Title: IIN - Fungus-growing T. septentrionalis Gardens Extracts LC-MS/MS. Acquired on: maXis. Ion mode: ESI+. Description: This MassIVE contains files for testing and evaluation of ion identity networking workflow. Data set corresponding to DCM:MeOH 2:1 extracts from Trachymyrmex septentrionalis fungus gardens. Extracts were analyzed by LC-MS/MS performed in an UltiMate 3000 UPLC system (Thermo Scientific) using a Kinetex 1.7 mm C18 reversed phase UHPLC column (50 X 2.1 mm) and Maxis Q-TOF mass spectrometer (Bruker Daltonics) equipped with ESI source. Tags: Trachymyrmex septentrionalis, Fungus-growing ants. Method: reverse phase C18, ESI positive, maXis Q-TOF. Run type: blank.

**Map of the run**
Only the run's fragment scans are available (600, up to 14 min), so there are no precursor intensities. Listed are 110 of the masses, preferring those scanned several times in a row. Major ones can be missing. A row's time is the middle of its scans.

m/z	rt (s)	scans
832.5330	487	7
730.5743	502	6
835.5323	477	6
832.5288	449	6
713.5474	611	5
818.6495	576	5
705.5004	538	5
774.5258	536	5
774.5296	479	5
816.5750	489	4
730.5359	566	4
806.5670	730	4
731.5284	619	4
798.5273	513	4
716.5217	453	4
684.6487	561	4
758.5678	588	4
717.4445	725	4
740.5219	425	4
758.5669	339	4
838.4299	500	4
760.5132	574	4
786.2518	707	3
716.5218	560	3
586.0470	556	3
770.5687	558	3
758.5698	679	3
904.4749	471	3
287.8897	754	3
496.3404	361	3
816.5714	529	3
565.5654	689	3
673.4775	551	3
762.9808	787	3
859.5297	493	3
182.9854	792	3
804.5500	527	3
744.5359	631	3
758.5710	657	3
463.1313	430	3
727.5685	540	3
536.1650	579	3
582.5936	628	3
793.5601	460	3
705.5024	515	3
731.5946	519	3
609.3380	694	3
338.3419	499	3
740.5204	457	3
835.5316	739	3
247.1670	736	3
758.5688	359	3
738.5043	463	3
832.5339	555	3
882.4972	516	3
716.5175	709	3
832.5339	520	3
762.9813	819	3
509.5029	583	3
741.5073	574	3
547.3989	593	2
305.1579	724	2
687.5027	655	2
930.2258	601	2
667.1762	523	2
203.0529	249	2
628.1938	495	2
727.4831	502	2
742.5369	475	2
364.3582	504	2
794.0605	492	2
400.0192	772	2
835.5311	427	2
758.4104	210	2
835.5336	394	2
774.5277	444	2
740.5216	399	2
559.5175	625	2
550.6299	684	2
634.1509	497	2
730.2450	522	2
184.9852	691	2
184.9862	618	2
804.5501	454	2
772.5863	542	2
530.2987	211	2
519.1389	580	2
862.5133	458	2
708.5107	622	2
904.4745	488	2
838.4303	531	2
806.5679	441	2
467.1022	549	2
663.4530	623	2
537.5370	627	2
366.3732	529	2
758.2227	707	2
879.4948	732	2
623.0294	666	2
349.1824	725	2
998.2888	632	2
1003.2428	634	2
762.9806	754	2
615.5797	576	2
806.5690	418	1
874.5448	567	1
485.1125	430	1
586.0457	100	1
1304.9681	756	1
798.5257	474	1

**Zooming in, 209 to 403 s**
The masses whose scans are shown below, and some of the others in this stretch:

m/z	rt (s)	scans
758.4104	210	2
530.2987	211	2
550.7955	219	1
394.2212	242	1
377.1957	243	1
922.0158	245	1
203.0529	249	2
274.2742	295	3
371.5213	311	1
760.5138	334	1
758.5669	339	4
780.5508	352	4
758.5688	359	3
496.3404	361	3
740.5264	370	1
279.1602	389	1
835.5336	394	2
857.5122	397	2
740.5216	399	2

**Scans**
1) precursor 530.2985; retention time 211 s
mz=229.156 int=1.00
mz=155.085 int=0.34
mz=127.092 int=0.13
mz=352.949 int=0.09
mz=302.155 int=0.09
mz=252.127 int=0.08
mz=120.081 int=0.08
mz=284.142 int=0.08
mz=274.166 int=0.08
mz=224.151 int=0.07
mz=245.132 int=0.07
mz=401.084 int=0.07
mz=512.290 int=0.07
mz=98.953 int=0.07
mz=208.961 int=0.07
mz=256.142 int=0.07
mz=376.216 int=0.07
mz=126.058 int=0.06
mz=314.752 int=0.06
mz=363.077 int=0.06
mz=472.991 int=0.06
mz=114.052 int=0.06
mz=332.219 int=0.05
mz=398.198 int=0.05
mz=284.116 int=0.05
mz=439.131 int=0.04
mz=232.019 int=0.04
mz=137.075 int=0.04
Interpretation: Tentatively CCC(C)C(NC(=O)C1CCCN1C(=O)C(Cc1ccccc1)NC(=O)C1CCCN1C(=O)CN)C(=O)O or a related isomer (C27H39N5O6, [M+H]+). Likely class: Polypeptides. A better scan would help confirm this.
Ranked candidates for C27H39N5O6 [M+H]+: 0.21 CCC(C)C(NC(=O)C1CCCN1C(=O)C(Cc1ccccc1)NC(=O)C1CCCN1C(=O)CN)C(=O)O; 0.16 CC(C)CC(NC(=O)C1CCCN1C(=O)C(Cc1ccccc1)NC(=O)C1CCCN1C(=O)CN)C(=O)O; 0.03 CCC(C)C(NC(=O)C1CCCN1C(=O)C(Cc1ccccc1)NC(=O)CNC(=O)C1CCCN1)C(=O)O (in silico); 0.60 not listed
Annotated peaks: 512.290 = C27H38N5O5+; 376.216 = C15H30N5O6+; 332.219 = C15H30N3O5+; 245.132 = C19H17+; 229.156 = C11H21N2O3+; 155.085 = C12H11+; 120.081 = C8H10N+

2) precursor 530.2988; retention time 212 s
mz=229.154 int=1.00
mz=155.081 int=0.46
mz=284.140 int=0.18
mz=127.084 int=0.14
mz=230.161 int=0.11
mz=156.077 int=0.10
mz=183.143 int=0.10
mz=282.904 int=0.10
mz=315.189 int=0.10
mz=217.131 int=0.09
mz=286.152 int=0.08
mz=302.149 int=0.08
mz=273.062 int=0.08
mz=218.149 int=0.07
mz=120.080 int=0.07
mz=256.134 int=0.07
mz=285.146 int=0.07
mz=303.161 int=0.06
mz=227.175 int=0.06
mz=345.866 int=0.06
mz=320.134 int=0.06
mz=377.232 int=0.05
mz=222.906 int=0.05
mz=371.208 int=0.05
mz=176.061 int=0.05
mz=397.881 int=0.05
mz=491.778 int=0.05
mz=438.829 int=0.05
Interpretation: Tentatively CCC(C)C(NC(=O)C1CCCN1C(=O)C(Cc1ccccc1)NC(=O)C1CCCN1C(=O)CN)C(=O)O or a related isomer (C27H39N5O6, [M+H]+). Likely class: Polypeptides.
Ranked candidates for C27H39N5O6 [M+H]+: 0.22 CCC(C)C(NC(=O)C1CCCN1C(=O)C(Cc1ccccc1)NC(=O)C1CCCN1C(=O)CN)C(=O)O; 0.17 CC(C)CC(NC(=O)C1CCCN1C(=O)C(Cc1ccccc1)NC(=O)C1CCCN1C(=O)CN)C(=O)O; 0.03 CCC(C)C(NC(=O)C1CCCN1C(=O)C(Cc1ccccc1)NC(=O)CNC(=O)C1CCCN1)C(=O)O (in silico); 0.58 not listed
Annotated peaks: 371.208 = C20H27N4O3+; 320.134 = C14H18N5O4+; 315.189 = C15H27N2O5+; 302.149 = C16H20N3O3+; 286.152 = C11H20N5O4+; 284.140 = C16H18N3O2+; 273.062 = C12H9N4O4+; 256.134 = C16H18NO2+; 230.161 = C9H20N5O2+; 229.154 = C11H21N2O3+; 227.175 = C12H23N2O2+; 218.149 = C9H20N3O3+; 156.077 = C6H10N3O2+; 155.081 = C7H11N2O2+; 120.080 = C8H10N+

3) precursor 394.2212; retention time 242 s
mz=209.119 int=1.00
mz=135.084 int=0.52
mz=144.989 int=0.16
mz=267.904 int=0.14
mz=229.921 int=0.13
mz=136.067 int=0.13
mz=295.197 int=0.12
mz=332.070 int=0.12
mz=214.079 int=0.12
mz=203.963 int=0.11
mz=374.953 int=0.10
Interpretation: Tentative composition C21H32NO6+. Some main peaks are unassigned, so the spectrum may be mixed.

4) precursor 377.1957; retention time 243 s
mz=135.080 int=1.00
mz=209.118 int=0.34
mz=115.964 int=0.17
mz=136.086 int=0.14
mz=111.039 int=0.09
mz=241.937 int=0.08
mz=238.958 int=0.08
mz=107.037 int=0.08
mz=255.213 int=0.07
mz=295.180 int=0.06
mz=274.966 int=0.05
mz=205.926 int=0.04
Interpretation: [M+H]+ of C21H28O6, probably Bisphenol A bis(2,3-dihydroxypropyl) ether, CC(C)(c1ccc(OCC(O)CO)cc1)c1ccc(OCC(O)CO)cc1. A better scan would help confirm this.
Ranked candidates for C21H28O6 [M+H]+: 0.76 Bisphenol A bis(2,3-dihydroxypropyl) ether, CC(C)(c1ccc(OCC(O)CO)cc1)c1ccc(OCC(O)CO)cc1; 0.24 not listed
Annotated peaks: 255.213 = C19H27+; 209.118 = C12H17O3+ from *C(C)(C)c1ccc(OCC(O)CO)cc1; 135.080 = C9H11O+

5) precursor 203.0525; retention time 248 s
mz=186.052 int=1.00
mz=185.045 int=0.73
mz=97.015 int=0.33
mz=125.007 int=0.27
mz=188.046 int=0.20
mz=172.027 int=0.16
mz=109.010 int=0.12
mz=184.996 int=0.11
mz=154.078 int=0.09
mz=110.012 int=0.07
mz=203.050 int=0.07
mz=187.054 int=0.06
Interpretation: Composition C12H11OS+; not identified further. A better scan would help confirm this.

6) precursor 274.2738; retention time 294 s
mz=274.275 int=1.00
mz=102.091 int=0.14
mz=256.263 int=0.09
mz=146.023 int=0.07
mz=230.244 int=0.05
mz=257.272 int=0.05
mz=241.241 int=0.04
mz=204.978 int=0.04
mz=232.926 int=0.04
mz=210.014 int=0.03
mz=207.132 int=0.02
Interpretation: Composition C16H36NO2+; not identified further.
Ranked candidates: 0.26 Palmitic acid, CCCCCCCCCCCCCCCC(=O)O as [M+NH4]+; 0.03 Lauryldiethanolamine, CCCCCCCCCCCCN(CCO)CCO as [M+H]+; 0.71 not listed
Annotated peaks: 274.275 = C16H36NO2+ precursor; 256.263 = C16H34NO+; 102.091 = C5H12NO+

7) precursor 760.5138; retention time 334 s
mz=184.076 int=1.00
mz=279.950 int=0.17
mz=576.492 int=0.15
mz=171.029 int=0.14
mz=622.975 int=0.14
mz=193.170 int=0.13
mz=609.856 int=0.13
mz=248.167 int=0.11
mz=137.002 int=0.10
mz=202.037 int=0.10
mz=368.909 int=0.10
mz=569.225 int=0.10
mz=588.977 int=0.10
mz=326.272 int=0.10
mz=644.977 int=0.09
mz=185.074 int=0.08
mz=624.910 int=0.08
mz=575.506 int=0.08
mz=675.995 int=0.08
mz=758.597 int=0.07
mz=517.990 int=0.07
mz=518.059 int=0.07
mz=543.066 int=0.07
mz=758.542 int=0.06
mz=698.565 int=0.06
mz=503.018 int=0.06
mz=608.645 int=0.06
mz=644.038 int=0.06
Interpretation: Likely the lipid PS 34:2 (C40H74NO10P, [M+H]+).
Annotated peaks: 575.506 = C37H67O4+; 184.076 = C12H10NO+; 171.029 = C7H7O5+

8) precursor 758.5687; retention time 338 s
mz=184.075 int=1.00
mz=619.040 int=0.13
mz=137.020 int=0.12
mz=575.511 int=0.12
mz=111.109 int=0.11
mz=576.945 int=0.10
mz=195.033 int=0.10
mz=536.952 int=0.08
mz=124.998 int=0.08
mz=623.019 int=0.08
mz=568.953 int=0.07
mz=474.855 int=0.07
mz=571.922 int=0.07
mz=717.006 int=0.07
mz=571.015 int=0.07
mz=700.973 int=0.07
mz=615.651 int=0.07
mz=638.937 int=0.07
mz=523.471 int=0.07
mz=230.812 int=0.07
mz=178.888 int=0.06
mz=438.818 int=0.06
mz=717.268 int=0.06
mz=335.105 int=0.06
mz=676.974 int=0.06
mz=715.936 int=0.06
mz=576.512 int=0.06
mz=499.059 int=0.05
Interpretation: phosphatidylcholine; PC 34:2; C42H80NO8P; [M+H]+. Only the total of carbons and double bonds is known.
Annotated peaks: 523.471 = C33H63O4+; 184.075 = C12H10NO+

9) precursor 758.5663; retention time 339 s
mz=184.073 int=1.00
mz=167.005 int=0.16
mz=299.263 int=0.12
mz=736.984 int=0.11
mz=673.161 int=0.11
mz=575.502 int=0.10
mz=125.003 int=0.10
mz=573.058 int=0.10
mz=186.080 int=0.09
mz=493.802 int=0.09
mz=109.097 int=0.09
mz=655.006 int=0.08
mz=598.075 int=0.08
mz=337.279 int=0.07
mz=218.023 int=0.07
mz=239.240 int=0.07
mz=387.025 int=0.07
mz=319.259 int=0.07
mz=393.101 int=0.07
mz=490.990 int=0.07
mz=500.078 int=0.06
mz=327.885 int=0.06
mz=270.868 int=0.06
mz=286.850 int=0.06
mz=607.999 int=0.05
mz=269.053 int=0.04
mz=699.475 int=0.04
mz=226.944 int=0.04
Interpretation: Level 3: PC 34:2 | C42H80NO8P | [M+H]+.
Annotated peaks: 575.502 = C37H67O4+; 184.073 = C5H15NO4P+

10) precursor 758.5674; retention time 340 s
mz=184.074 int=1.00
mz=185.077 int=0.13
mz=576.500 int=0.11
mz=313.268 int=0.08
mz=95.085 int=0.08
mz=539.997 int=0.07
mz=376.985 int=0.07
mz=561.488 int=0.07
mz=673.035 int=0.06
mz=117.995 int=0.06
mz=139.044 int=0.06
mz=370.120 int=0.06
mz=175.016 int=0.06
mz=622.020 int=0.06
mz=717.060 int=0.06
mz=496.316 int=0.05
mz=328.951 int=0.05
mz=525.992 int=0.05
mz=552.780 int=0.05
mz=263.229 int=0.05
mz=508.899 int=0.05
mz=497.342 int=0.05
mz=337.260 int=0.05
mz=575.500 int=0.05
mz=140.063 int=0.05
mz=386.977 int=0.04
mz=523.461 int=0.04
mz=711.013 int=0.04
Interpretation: PC 34:2, C42H80NO8P, [M+H]+; phosphatidylcholine by its class-specific fragments. Sum composition; the individual chains are not resolved.
Annotated peaks: 576.500 = C36H66NO4+; 561.488 = C36H65O4+; 497.342 = C28H50O5P+; 95.085 = C7H11+

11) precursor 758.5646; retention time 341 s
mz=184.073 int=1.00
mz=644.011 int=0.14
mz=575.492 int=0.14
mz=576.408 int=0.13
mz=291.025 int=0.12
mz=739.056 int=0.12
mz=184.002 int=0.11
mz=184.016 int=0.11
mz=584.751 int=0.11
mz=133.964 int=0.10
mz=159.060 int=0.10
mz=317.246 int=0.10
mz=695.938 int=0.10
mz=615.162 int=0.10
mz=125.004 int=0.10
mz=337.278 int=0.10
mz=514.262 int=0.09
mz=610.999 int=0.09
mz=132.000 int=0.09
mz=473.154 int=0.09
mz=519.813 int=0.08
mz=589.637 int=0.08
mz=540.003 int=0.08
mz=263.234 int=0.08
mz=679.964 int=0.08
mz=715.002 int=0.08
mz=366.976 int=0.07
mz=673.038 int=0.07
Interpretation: phosphatidylcholine; PC 34:2; C42H80NO8P; [M+H]+.
Annotated peaks: 317.246 = C21H33O2+; 291.025 = C10H12O8P+; 184.073 = C5H15NO4P+; 184.016 = C7H7NO3P+; 133.964 = C2HNO4P+

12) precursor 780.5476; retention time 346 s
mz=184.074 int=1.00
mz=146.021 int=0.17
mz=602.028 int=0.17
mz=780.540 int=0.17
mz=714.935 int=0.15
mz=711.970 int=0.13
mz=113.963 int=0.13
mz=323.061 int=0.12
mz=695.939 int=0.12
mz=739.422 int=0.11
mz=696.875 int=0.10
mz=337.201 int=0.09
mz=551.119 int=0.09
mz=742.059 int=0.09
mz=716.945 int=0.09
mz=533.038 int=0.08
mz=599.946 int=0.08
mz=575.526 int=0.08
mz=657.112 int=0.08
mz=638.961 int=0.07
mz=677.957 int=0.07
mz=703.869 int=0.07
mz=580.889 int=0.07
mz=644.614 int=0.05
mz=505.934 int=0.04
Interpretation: Tentative composition C42H80NNaO8P+. Another ion of the same compound would help confirm this.
Annotated peaks: 337.201 = C19H29O5+

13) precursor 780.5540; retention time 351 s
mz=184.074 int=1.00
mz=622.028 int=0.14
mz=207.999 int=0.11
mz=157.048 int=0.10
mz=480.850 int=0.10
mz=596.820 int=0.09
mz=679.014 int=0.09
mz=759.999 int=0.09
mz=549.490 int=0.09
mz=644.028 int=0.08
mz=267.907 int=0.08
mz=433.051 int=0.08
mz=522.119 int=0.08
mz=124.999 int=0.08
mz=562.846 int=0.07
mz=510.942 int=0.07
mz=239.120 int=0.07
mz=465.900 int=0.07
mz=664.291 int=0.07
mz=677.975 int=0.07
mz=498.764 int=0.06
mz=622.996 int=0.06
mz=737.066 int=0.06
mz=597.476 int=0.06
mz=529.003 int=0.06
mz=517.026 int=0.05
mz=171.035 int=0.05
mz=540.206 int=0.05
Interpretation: PC 36:5, C44H78NO8P, [M+H]+; phosphatidylcholine by its class-specific fragments. Sum composition; the individual chains are not resolved.
Annotated peaks: 207.999 = C5H7NO6P+; 124.999 = C2H6O4P+

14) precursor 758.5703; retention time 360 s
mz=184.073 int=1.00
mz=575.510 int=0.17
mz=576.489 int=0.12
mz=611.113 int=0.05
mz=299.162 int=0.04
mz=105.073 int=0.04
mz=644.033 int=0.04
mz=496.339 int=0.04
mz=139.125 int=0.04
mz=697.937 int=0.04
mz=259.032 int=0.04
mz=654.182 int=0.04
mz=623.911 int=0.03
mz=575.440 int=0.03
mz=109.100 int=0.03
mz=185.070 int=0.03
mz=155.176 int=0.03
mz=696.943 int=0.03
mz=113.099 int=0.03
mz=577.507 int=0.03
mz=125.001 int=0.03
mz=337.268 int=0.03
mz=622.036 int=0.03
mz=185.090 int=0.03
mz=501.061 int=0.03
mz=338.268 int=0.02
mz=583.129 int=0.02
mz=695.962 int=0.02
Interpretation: PC 34:2, C42H80NO8P, [M+H]+; phosphatidylcholine by its class-specific fragments. Only the total of carbons and double bonds is known.
Annotated peaks: 184.073 = C5H15NO4P+

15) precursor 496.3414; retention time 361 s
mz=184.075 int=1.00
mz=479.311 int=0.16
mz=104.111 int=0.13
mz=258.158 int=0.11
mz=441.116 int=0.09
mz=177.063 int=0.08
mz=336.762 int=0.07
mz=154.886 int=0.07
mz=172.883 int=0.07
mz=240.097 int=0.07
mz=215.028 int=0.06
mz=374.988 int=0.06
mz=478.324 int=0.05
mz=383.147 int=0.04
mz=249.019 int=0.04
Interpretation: Tentative composition C24H51NO7P+.
Annotated peaks: 479.311 = C24H48O7P+; 184.075 = C12H10NO+

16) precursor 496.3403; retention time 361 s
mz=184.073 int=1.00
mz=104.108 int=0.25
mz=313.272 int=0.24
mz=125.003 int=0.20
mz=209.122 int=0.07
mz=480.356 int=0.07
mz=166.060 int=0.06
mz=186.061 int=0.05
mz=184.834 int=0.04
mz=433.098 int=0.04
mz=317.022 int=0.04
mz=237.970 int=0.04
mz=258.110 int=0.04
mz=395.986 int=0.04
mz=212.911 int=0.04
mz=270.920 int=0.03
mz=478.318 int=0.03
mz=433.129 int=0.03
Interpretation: Lipid: LPC 16:0 (C24H50NO7P, [M+H]+). The spectrum gives chain length, not branching or attachment site.
Annotated peaks: 313.272 = C19H37O3+; 184.073 = C5H15NO4P+; 104.108 = C5H14NO+

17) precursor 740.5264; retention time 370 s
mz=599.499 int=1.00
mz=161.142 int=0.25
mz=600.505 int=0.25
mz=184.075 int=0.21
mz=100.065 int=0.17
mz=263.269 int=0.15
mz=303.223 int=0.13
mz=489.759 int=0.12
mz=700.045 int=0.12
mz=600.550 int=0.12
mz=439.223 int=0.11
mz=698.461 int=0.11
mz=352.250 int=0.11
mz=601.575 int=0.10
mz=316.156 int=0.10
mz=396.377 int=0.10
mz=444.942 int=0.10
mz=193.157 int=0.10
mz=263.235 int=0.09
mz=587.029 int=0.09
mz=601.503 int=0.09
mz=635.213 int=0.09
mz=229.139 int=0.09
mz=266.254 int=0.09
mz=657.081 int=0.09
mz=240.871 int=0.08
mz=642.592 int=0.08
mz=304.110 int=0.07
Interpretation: C41H75NO8P+; most likely C41H74NO8P as [M+H]+. No structure assigned. Likely class: Glycerophospholipids.
Annotated peaks: 439.223 = C23H36O6P+; 352.250 = C20H34NO4+; 316.156 = C18H22NO4+; 263.235 = C18H31O+

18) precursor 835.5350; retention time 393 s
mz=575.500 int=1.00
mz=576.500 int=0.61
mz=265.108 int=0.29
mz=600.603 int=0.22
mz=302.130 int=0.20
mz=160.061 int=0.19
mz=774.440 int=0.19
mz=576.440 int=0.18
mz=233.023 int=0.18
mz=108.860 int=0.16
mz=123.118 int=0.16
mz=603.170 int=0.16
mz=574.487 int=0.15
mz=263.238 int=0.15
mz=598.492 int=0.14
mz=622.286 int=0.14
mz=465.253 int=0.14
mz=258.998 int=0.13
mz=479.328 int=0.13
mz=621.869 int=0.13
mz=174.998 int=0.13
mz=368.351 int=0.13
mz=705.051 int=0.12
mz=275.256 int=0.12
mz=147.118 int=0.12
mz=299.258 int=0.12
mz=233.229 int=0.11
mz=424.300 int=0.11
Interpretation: C43H80O13P+; most likely C43H79O13P as [M+H]+. No structure assigned.
Annotated peaks: 575.500 = C37H67O4+; 479.328 = C28H48O4P+; 299.258 = C18H35O3+; 275.256 = C16H35O3+; 265.108 = C14H17O5+; 263.238 = C18H31O+; 147.118 = C11H15+; 123.118 = C9H15+

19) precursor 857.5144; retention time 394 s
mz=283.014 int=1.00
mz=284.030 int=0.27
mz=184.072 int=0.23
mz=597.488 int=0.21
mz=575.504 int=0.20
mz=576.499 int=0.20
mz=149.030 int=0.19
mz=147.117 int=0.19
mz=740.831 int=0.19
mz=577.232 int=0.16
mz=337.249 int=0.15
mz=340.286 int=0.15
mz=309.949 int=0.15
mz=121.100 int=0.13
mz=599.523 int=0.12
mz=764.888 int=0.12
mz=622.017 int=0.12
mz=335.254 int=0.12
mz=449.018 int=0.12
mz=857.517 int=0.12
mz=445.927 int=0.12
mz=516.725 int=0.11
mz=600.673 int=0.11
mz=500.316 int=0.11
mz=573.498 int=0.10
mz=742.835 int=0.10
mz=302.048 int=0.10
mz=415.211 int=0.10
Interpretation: C43H79NaO13P+; most likely C43H79O13P as [M+Na]+. No structure assigned.
Annotated peaks: 857.517 = C43H79NaO13P+ precursor; 599.523 = C36H71O6+; 335.254 = C19H36NaO3+; 147.117 = C11H15+; 121.100 = C9H13+

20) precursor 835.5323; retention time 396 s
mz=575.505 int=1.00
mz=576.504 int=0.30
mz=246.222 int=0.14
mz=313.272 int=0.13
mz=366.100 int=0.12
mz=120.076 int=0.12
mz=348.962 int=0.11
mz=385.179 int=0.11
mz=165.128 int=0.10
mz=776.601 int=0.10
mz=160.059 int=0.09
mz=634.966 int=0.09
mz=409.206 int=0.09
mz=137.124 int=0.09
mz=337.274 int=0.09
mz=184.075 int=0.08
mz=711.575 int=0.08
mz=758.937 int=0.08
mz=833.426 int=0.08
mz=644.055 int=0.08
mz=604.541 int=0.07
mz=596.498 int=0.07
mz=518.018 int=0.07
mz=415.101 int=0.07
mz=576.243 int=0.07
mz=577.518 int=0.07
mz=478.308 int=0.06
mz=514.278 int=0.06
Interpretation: C43H80O13P+; most likely C43H79O13P as [M+H]+. No structure assigned. Likely class: Glycerophospholipids.
Annotated peaks: 711.575 = C42H79O8+; 577.518 = C37H69O4+; 575.505 = C37H67O4+; 337.274 = C21H37O3+; 313.272 = C19H37O3+; 165.128 = C11H17O+

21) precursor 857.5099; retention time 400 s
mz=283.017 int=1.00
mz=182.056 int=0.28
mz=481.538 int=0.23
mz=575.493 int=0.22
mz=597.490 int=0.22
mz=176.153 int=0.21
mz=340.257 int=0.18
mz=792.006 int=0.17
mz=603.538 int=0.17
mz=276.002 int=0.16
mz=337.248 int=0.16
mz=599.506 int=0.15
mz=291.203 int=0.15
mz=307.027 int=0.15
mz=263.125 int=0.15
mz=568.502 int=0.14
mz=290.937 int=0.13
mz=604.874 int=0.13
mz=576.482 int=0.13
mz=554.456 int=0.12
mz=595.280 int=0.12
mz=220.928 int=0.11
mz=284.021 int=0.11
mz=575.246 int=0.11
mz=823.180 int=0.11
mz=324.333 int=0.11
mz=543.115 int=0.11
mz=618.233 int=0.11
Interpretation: Tentative composition C43H79NaO13P+. A better scan would help confirm this.
Annotated peaks: 603.538 = C39H71O4+; 595.280 = C25H49NaO12P+; 481.538 = C33H69O+; 263.125 = C13H20NaO4+

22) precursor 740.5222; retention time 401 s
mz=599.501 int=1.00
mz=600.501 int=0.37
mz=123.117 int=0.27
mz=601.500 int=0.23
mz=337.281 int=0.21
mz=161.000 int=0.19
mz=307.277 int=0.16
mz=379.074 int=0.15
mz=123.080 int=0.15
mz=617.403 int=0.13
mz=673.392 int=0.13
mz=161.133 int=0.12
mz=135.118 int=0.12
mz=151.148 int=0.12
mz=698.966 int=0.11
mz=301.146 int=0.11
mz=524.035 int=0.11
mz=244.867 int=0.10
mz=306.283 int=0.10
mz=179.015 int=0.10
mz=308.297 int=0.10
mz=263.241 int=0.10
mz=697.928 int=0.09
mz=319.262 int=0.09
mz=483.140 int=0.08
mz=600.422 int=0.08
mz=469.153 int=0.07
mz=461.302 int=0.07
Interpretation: phosphatidylethanolamine; PE 36:4; C41H74NO8P; [M+H]+.
Annotated peaks: 599.501 = C39H67O4+; 461.302 = C24H46O6P+; 319.262 = C21H35O2+; 308.297 = C20H38NO+; 161.133 = C12H17+; 161.000 = C5H6O4P+; 151.148 = C11H19+; 135.118 = C10H15+; 123.117 = C9H15+; 123.080 = C8H11O+

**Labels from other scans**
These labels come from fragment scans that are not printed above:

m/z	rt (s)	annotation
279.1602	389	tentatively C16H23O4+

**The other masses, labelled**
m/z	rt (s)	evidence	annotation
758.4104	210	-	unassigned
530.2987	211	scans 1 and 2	tentatively CCC(C)C(NC(=O)C1CCCN1C(=O)C(Cc1ccccc1)NC(=O)C1CCCN1C(=O)CN)C(=O)O or an isomer, C27H39N5O6 [M+H]+
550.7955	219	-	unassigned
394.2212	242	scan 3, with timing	probably [M+NH4]+ of the molecule that gives 377.1957 (likely Bisphenol A bis(2,3-dihydroxypropyl) ether), usually a lab contaminant
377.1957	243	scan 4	likely Bisphenol A bis(2,3-dihydroxypropyl) ether, C21H28O6 [M+H]+, usually a lab contaminant
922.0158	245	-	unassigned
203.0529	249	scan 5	probably C12H11OS+
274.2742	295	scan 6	C16H36NO2+
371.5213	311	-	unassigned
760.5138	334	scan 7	likely PS 34:2, C40H74NO10P [M+H]+
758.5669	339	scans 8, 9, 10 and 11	PC 34:2, C42H80NO8P [M+H]+
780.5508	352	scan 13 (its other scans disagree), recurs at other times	PC 36:5, C44H78NO8P [M+H]+ (perhaps background, or a peak's tail)
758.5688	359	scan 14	PC 34:2, C42H80NO8P [M+H]+
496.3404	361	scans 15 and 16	LPC 16:0, C24H50NO7P [M+H]+
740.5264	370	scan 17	probably C41H74NO8P [M+H]+
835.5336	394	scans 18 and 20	probably C43H79O13P [M+H]+
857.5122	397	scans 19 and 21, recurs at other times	probably C43H79O13P [M+Na]+ (perhaps background, or a peak's tail)
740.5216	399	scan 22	PE 36:4, C41H74NO8P [M+H]+

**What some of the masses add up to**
- At 243 s, 2 masses probably come from one molecule, likely Bisphenol A bis(2,3-dihydroxypropyl) ether (C21H28O6), usually a lab contaminant: 377.1957 [M+H]+ and 394.2212 [M+NH4]+.